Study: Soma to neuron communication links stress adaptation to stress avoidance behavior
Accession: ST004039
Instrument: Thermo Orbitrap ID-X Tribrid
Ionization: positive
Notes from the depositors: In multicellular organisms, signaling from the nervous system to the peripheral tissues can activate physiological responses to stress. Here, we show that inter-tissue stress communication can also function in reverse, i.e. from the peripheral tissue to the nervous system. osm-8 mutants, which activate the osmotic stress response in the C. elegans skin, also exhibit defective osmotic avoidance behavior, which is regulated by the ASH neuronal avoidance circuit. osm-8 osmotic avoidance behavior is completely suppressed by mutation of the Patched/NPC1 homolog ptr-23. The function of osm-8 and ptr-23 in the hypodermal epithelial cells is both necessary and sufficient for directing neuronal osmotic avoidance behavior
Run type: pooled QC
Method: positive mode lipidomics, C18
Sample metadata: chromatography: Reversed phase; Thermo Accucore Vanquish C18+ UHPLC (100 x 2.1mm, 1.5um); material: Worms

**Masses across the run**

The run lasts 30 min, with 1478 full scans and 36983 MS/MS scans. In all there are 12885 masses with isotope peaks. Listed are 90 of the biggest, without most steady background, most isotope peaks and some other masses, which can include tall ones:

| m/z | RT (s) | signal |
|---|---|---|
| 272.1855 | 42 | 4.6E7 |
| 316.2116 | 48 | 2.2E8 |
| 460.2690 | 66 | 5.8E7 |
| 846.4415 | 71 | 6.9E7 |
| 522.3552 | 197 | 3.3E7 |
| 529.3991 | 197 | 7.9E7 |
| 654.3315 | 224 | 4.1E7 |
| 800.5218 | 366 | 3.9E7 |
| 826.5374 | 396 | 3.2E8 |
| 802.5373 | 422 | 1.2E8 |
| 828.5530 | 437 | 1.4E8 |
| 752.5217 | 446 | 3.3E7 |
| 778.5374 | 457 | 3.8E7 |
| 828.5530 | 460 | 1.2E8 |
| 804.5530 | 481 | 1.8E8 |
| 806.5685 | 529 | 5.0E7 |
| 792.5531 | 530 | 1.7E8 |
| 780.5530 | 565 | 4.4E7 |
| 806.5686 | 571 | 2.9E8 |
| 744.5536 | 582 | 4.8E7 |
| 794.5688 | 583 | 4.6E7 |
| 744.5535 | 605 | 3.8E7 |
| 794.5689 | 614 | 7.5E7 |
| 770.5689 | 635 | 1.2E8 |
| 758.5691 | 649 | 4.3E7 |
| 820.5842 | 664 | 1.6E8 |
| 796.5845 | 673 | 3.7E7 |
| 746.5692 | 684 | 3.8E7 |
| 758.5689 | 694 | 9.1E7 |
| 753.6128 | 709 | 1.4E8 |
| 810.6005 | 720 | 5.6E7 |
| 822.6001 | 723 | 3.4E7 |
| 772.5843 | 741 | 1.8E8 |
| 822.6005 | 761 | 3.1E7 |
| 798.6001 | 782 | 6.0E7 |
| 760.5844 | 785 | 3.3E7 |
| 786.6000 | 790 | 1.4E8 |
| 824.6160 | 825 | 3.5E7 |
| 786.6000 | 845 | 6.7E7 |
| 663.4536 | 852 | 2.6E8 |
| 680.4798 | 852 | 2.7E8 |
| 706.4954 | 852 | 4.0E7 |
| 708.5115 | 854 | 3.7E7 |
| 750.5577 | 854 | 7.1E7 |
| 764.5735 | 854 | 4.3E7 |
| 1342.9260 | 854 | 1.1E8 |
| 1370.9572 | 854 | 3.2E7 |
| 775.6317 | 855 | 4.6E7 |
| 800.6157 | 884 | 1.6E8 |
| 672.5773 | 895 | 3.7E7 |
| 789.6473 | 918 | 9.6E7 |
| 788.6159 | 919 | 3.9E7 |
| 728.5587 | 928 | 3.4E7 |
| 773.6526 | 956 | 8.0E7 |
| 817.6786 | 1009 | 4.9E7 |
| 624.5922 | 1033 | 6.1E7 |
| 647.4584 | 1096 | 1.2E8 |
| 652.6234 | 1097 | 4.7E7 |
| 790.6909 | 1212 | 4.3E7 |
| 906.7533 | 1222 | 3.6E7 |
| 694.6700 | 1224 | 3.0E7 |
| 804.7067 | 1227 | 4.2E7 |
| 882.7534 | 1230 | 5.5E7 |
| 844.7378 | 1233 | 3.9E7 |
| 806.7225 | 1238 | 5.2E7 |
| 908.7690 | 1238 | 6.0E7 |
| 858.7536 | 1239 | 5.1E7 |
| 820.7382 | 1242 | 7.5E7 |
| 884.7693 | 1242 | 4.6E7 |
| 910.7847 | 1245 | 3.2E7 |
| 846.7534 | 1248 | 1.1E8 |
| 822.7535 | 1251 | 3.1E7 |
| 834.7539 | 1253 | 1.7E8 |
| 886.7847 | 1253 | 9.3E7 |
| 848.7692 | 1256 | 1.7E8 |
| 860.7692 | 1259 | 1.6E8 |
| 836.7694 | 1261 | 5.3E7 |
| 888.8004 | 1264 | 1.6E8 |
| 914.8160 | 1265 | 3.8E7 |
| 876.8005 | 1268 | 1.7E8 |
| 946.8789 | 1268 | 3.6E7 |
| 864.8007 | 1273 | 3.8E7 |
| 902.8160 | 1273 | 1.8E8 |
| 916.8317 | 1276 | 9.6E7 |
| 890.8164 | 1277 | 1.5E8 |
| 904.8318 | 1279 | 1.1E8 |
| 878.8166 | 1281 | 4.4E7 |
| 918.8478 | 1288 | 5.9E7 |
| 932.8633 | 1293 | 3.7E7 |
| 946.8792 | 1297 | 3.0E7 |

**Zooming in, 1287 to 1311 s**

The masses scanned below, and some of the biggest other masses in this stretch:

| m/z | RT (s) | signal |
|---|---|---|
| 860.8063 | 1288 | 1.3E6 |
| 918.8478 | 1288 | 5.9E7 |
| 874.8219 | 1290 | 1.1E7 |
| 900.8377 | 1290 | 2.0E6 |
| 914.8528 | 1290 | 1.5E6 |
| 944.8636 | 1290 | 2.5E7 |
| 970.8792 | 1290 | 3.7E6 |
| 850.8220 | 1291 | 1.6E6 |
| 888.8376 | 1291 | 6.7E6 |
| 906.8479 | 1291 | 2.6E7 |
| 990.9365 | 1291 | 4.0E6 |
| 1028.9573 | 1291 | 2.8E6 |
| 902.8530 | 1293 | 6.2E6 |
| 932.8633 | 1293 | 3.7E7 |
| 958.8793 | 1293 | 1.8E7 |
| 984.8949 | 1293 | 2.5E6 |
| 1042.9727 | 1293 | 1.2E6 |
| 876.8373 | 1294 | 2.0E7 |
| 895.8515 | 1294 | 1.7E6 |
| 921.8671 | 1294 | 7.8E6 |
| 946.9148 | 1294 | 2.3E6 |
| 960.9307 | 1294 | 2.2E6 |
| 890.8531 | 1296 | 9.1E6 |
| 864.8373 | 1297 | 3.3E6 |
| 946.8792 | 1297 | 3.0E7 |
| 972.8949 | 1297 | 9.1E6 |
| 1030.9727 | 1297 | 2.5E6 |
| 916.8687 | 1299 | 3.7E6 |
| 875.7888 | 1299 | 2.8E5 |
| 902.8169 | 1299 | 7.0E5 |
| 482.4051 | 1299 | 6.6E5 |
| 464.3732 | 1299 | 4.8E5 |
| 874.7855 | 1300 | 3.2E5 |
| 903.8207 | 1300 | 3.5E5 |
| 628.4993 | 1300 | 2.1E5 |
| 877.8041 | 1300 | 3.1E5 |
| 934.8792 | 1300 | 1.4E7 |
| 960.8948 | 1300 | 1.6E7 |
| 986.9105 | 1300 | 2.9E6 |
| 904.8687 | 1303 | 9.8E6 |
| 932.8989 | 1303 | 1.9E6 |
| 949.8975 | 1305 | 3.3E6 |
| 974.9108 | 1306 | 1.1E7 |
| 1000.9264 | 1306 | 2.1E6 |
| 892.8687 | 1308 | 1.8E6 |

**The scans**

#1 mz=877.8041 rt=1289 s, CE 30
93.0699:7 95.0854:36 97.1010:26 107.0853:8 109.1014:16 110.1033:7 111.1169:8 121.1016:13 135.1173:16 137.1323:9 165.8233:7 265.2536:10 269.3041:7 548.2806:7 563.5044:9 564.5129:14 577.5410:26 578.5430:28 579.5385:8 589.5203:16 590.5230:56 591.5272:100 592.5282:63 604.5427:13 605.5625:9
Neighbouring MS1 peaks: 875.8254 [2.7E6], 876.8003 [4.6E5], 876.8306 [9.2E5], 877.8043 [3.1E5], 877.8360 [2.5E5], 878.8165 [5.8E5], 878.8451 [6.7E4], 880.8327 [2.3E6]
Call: The ion is C55H106NO6+. The selected precursor is its M+1 isotope peak.

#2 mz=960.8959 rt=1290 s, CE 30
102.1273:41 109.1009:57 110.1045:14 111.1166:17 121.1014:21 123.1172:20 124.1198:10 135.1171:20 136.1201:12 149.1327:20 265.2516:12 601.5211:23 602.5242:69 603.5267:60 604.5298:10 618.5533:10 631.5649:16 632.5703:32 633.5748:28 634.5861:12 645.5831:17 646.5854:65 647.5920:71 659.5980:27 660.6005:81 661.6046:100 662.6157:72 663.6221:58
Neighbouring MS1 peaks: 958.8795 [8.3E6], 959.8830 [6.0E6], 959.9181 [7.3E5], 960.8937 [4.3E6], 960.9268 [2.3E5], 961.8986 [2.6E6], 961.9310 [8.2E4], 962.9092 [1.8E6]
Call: The ion is C61H118NO6+.

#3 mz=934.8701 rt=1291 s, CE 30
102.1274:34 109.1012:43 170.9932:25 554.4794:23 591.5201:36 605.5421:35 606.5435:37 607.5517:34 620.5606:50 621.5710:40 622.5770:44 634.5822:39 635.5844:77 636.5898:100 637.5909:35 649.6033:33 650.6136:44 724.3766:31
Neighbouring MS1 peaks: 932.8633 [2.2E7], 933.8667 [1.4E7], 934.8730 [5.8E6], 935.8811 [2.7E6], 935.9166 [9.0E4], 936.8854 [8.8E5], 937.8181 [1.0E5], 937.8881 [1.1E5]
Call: The ion is C59H114NO6+. (p = 0.95) Likely class: Glycerolipids. The selected precursor is its M+2 isotope peak.

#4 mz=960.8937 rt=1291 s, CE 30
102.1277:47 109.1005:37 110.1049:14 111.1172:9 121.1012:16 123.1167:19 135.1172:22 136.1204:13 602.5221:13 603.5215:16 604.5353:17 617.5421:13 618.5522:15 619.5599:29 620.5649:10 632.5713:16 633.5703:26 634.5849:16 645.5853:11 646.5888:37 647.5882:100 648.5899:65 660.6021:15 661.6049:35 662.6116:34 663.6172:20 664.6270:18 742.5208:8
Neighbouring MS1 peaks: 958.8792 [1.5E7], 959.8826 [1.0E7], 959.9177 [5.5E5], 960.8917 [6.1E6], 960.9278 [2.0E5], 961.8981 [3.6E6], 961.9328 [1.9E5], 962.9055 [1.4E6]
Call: The ion is C61H118NO6+.

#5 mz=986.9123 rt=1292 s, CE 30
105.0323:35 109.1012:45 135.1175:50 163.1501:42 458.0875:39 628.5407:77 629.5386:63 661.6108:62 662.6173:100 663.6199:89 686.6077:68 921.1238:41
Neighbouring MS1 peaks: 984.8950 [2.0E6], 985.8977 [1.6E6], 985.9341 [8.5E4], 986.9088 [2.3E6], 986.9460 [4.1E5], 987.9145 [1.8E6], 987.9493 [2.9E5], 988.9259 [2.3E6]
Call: The ion is C63H120NO6+.

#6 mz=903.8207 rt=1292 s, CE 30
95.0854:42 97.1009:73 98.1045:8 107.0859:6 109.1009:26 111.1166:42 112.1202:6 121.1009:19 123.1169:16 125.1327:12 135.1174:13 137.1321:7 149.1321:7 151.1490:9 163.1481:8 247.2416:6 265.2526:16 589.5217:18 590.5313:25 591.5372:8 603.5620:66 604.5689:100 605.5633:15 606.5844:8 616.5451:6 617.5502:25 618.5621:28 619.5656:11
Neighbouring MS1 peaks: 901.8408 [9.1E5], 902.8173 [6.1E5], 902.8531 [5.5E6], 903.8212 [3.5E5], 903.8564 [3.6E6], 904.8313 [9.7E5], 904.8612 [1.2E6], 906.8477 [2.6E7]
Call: The ion is C57H108NO6+. (p = 0.96) Likely class: Glycerolipids. The selected precursor is its M+1 isotope peak. The spectrum may be mixed.

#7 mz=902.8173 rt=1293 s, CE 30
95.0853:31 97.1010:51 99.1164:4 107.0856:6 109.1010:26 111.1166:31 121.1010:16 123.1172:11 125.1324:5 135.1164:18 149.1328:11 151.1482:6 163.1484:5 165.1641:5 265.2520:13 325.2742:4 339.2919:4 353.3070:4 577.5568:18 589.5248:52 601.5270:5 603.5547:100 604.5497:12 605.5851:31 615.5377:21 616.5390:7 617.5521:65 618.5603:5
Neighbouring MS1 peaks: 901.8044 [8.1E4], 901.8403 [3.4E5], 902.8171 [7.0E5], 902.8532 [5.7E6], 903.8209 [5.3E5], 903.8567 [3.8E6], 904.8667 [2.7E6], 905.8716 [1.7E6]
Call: The ion is C57H108NO6+. (p = 1.00).
Annotated peaks: 605.5851 C40H77O3+; 604.5497 C35H74NO6+; 603.5547 C36H75O6+; 265.2520 C18H33O+; 165.1641 C12H21+; 163.1484 C12H19+; 151.1482 C11H19+; 149.1328 C11H17+; 135.1164 C10H15+; 125.1324 C9H17+; 123.1172 C9H15+; 121.1010 C9H13+; 111.1166 C8H15+; 109.1010 C8H13+; 107.0856 C8H11+; 97.1010 C7H13+; 95.0853 C7H11+

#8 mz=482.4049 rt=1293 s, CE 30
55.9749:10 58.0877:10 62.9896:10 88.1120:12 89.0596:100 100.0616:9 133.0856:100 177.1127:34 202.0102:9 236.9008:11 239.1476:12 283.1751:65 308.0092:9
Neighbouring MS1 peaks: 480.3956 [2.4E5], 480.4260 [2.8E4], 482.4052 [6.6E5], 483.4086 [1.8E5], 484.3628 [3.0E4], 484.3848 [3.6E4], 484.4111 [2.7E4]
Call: Ion C25H56NO7+, likely [M+NH4]+ of C25H52O7; structure open. (p = 0.91). Likely class: Organooxygen compounds.
Chance of each structure for C25H52O7 [M+NH4]+: CCCCCCCCCCCCCOCCOCCOCCOCCOCCOCCO (0.28); CCCCCCCCCCCC(C)OCCOCCOCCOCCOCCOCCO (in silico) (0.06); not listed (0.66)
Annotated peaks: 283.1751 C12H27O7+; 239.1476 C10H23O6+

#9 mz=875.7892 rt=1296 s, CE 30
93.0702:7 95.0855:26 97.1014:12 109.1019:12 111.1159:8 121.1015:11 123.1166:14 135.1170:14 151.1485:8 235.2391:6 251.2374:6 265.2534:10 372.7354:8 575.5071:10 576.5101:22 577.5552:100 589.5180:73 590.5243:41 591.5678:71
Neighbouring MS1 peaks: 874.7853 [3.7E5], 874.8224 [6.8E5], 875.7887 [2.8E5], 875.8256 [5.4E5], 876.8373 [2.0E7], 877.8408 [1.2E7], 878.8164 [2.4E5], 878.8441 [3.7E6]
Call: Ion formula probably C55H104NO6+. The spectrum may be mixed.

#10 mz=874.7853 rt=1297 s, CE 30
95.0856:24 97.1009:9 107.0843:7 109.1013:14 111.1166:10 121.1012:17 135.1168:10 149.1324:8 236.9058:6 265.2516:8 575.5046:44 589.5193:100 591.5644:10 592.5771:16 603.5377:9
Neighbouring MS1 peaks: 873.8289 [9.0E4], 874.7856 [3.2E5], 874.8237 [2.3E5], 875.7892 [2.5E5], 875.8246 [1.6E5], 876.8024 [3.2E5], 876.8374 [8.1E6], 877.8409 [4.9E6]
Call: Lipid: TG 52:3 (C55H100O6, [M+NH4]+).
Annotated peaks: 589.5193 C38H69O4+; 265.2516 C18H33O+; 149.1324 C11H17+; 135.1168 C10H15+; 121.1012 C9H13+; 111.1166 C8H15+; 109.1013 C8H13+; 97.1009 C7H13+; 95.0856 C7H11+

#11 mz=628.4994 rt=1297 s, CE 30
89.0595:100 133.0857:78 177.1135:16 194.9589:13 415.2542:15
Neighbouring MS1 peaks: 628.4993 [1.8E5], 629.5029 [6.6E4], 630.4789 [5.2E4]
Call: [M+NH4]+ of C32H66O10; a weak lead is CCCCCCCCCCCCCCOCCOCCOCCOCCOCCOCCOCCOCCOCCO or something close to it. (p = 0.66). Likely class: Organooxygen compounds.
Annotated peaks: 415.2542 C18H39O10+; 177.1135 C11H15NO+•; 133.0857 C6H13O3+; 89.0595 C4H9O2+

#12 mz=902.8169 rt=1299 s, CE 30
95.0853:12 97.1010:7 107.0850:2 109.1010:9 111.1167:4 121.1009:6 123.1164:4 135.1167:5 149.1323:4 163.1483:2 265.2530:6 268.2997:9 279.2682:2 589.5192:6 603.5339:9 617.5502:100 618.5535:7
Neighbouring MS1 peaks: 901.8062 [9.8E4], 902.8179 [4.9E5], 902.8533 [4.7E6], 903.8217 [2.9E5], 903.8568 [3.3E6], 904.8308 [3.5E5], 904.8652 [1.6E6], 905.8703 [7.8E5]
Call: Ion formula probably C57H108NO6+.
Annotated peaks: 617.5502 C40H73O4+; 603.5339 C39H71O4+; 589.5192 C38H69O4+; 268.2997 C18H38N+; 265.2530 C18H33O+; 135.1167 C10H15+; 123.1164 C9H15+; 121.1009 C9H13+; 109.1010 C8H13+; 97.1010 C7H13+; 95.0853 C7H11+

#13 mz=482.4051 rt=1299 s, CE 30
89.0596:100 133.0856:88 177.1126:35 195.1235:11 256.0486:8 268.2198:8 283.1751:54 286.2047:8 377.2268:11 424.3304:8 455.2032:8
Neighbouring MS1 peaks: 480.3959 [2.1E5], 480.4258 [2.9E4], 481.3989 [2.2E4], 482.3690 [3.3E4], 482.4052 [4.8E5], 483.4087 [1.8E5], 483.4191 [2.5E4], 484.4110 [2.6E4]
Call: Ion C25H56NO7+, likely [M+NH4]+ of C25H52O7; structure open. (p = 0.91).
Chance of each structure for C25H52O7 [M+NH4]+: CCCCCCCCCCCCCOCCOCCOCCOCCOCCOCCO (0.28); CCCCCCCCCCCC(C)OCCOCCOCCOCCOCCOCCO (in silico) (0.06); not listed (0.66)
Annotated peaks: 283.1751 C12H27O7+

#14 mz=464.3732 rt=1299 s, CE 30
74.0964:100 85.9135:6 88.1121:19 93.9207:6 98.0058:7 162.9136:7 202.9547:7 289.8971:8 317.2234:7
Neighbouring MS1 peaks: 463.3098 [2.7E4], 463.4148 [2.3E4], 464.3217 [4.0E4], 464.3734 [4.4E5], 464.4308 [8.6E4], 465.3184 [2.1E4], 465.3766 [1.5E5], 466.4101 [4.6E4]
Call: Ion formula probably C28H50NO4+. (p = 0.65).
Annotated peaks: 88.1121 C5H14N+; 74.0964 C4H12N+

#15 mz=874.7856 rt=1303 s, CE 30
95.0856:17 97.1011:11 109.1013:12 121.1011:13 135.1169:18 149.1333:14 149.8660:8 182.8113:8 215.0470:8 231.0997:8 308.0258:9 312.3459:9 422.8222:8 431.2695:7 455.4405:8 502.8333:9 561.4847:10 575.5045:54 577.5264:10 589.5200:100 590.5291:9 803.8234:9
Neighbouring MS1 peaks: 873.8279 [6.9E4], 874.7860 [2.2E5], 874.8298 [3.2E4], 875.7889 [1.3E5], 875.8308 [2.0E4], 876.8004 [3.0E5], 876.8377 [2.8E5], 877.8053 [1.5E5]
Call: Lipid: TG 52:3 (C55H100O6, [M+NH4]+).
Annotated peaks: 135.1169 C10H15+; 121.1011 C9H13+; 109.1013 C8H13+; 97.1011 C7H13+; 95.0856 C7H11+

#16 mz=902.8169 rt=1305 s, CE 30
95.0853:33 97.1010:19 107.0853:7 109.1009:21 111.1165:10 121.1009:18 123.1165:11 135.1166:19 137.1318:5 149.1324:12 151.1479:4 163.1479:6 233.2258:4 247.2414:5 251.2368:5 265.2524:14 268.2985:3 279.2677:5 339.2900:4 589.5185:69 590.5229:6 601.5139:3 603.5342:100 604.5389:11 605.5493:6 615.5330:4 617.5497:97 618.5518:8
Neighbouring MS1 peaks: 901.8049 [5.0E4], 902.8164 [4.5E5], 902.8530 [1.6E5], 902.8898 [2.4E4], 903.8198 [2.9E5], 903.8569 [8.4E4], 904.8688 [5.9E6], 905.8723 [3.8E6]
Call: Level 3: TG 54:3 | C57H104O6 | [M+NH4]+.
Annotated peaks: 617.5497 C40H73O4+; 605.5493 C39H73O4+; 603.5342 C39H71O4+; 589.5185 C38H69O4+; 279.2677 C19H35O+; 265.2524 C18H33O+; 251.2368 C17H31O+; 247.2414 C18H31+; 163.1479 C12H19+; 151.1479 C11H19+; 149.1324 C11H17+; 137.1318 C10H17+; 135.1166 C10H15+; 123.1165 C9H15+; 121.1009 C9H13+; 111.1165 C8H15+; 109.1009 C8H13+; 107.0853 C8H11+; 97.1010 C7H13+; 95.0853 C7H11+

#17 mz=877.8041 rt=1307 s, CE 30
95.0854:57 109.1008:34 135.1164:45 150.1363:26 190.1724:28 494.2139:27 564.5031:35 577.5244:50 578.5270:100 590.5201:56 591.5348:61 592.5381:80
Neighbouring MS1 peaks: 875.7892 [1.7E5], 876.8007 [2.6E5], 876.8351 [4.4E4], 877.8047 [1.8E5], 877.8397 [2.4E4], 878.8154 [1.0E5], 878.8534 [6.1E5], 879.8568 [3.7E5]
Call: The ion is C55H106NO6+. The selected precursor is its M+1 isotope peak.

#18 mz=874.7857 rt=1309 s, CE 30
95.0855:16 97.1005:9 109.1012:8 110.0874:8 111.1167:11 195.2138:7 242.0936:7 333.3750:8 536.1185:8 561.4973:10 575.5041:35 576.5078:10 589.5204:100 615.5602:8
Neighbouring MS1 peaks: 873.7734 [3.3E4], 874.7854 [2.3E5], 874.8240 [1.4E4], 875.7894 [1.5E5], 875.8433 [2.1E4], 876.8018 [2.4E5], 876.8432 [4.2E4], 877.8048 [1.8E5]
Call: [M+NH4]+ of TG 52:3, C55H100O6 (rule-based lipid annotation).
Annotated peaks: 111.1167 C8H15+; 109.1012 C8H13+; 97.1005 C7H13+; 95.0855 C7H11+

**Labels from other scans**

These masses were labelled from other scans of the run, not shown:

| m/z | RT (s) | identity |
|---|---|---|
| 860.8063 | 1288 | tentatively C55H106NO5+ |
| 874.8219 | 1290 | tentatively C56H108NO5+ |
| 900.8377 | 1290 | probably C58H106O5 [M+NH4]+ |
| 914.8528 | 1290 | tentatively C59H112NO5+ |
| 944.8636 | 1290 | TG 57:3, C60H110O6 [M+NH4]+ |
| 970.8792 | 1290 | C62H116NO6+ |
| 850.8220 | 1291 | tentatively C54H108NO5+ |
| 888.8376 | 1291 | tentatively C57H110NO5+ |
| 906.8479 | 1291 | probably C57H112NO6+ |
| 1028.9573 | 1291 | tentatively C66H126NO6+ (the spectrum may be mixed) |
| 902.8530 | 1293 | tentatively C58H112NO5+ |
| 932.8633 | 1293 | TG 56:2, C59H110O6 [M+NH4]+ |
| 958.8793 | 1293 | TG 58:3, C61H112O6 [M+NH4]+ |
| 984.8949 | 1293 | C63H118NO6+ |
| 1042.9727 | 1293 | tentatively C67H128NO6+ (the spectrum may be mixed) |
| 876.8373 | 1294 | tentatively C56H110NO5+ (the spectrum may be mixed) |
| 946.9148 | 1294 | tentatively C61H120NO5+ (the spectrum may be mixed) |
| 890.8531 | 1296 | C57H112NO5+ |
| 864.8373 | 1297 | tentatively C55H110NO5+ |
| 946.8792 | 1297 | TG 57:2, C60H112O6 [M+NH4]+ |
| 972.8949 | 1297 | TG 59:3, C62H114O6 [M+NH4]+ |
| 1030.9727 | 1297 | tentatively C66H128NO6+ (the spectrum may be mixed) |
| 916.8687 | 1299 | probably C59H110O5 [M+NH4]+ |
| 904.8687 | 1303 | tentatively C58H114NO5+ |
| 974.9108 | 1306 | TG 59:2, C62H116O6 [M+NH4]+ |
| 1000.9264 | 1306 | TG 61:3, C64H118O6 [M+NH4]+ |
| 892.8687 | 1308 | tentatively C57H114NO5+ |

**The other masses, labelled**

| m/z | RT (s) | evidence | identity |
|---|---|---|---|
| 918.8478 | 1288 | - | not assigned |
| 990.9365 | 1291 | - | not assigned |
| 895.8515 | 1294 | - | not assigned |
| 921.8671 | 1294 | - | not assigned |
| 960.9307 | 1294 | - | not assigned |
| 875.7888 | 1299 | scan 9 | perhaps an isotope peak of C55H104NO6+ |
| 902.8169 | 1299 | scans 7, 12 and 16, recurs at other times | TG 54:3, C57H104O6 [M+NH4]+ (perhaps background, or a peak's tail) |
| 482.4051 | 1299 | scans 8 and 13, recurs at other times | probably C25H52O7 [M+NH4]+ (perhaps background, or a peak's tail) |
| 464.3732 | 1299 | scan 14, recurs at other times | tentatively C28H50NO4+ (perhaps background, or a peak's tail) |
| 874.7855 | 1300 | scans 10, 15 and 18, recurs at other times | TG 52:3, C55H100O6 [M+NH4]+ (perhaps background, or a peak's tail) |
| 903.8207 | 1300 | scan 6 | perhaps an isotope peak of C57H108NO6+ |
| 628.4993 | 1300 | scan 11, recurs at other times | tentatively CCCCCCCCCCCCCCOCCOCCOCCOCCOCCOCCOCCOCCOCCO or an isomer, C32H66O10 [M+NH4]+, usually a lab contaminant (perhaps background, or a peak's tail) |
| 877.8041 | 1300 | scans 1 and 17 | perhaps an isotope peak of C55H106NO6+ |
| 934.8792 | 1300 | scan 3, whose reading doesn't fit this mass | not assigned |
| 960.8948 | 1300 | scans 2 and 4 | probably C61H118NO6+ |
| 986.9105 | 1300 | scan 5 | probably C63H120NO6+ |
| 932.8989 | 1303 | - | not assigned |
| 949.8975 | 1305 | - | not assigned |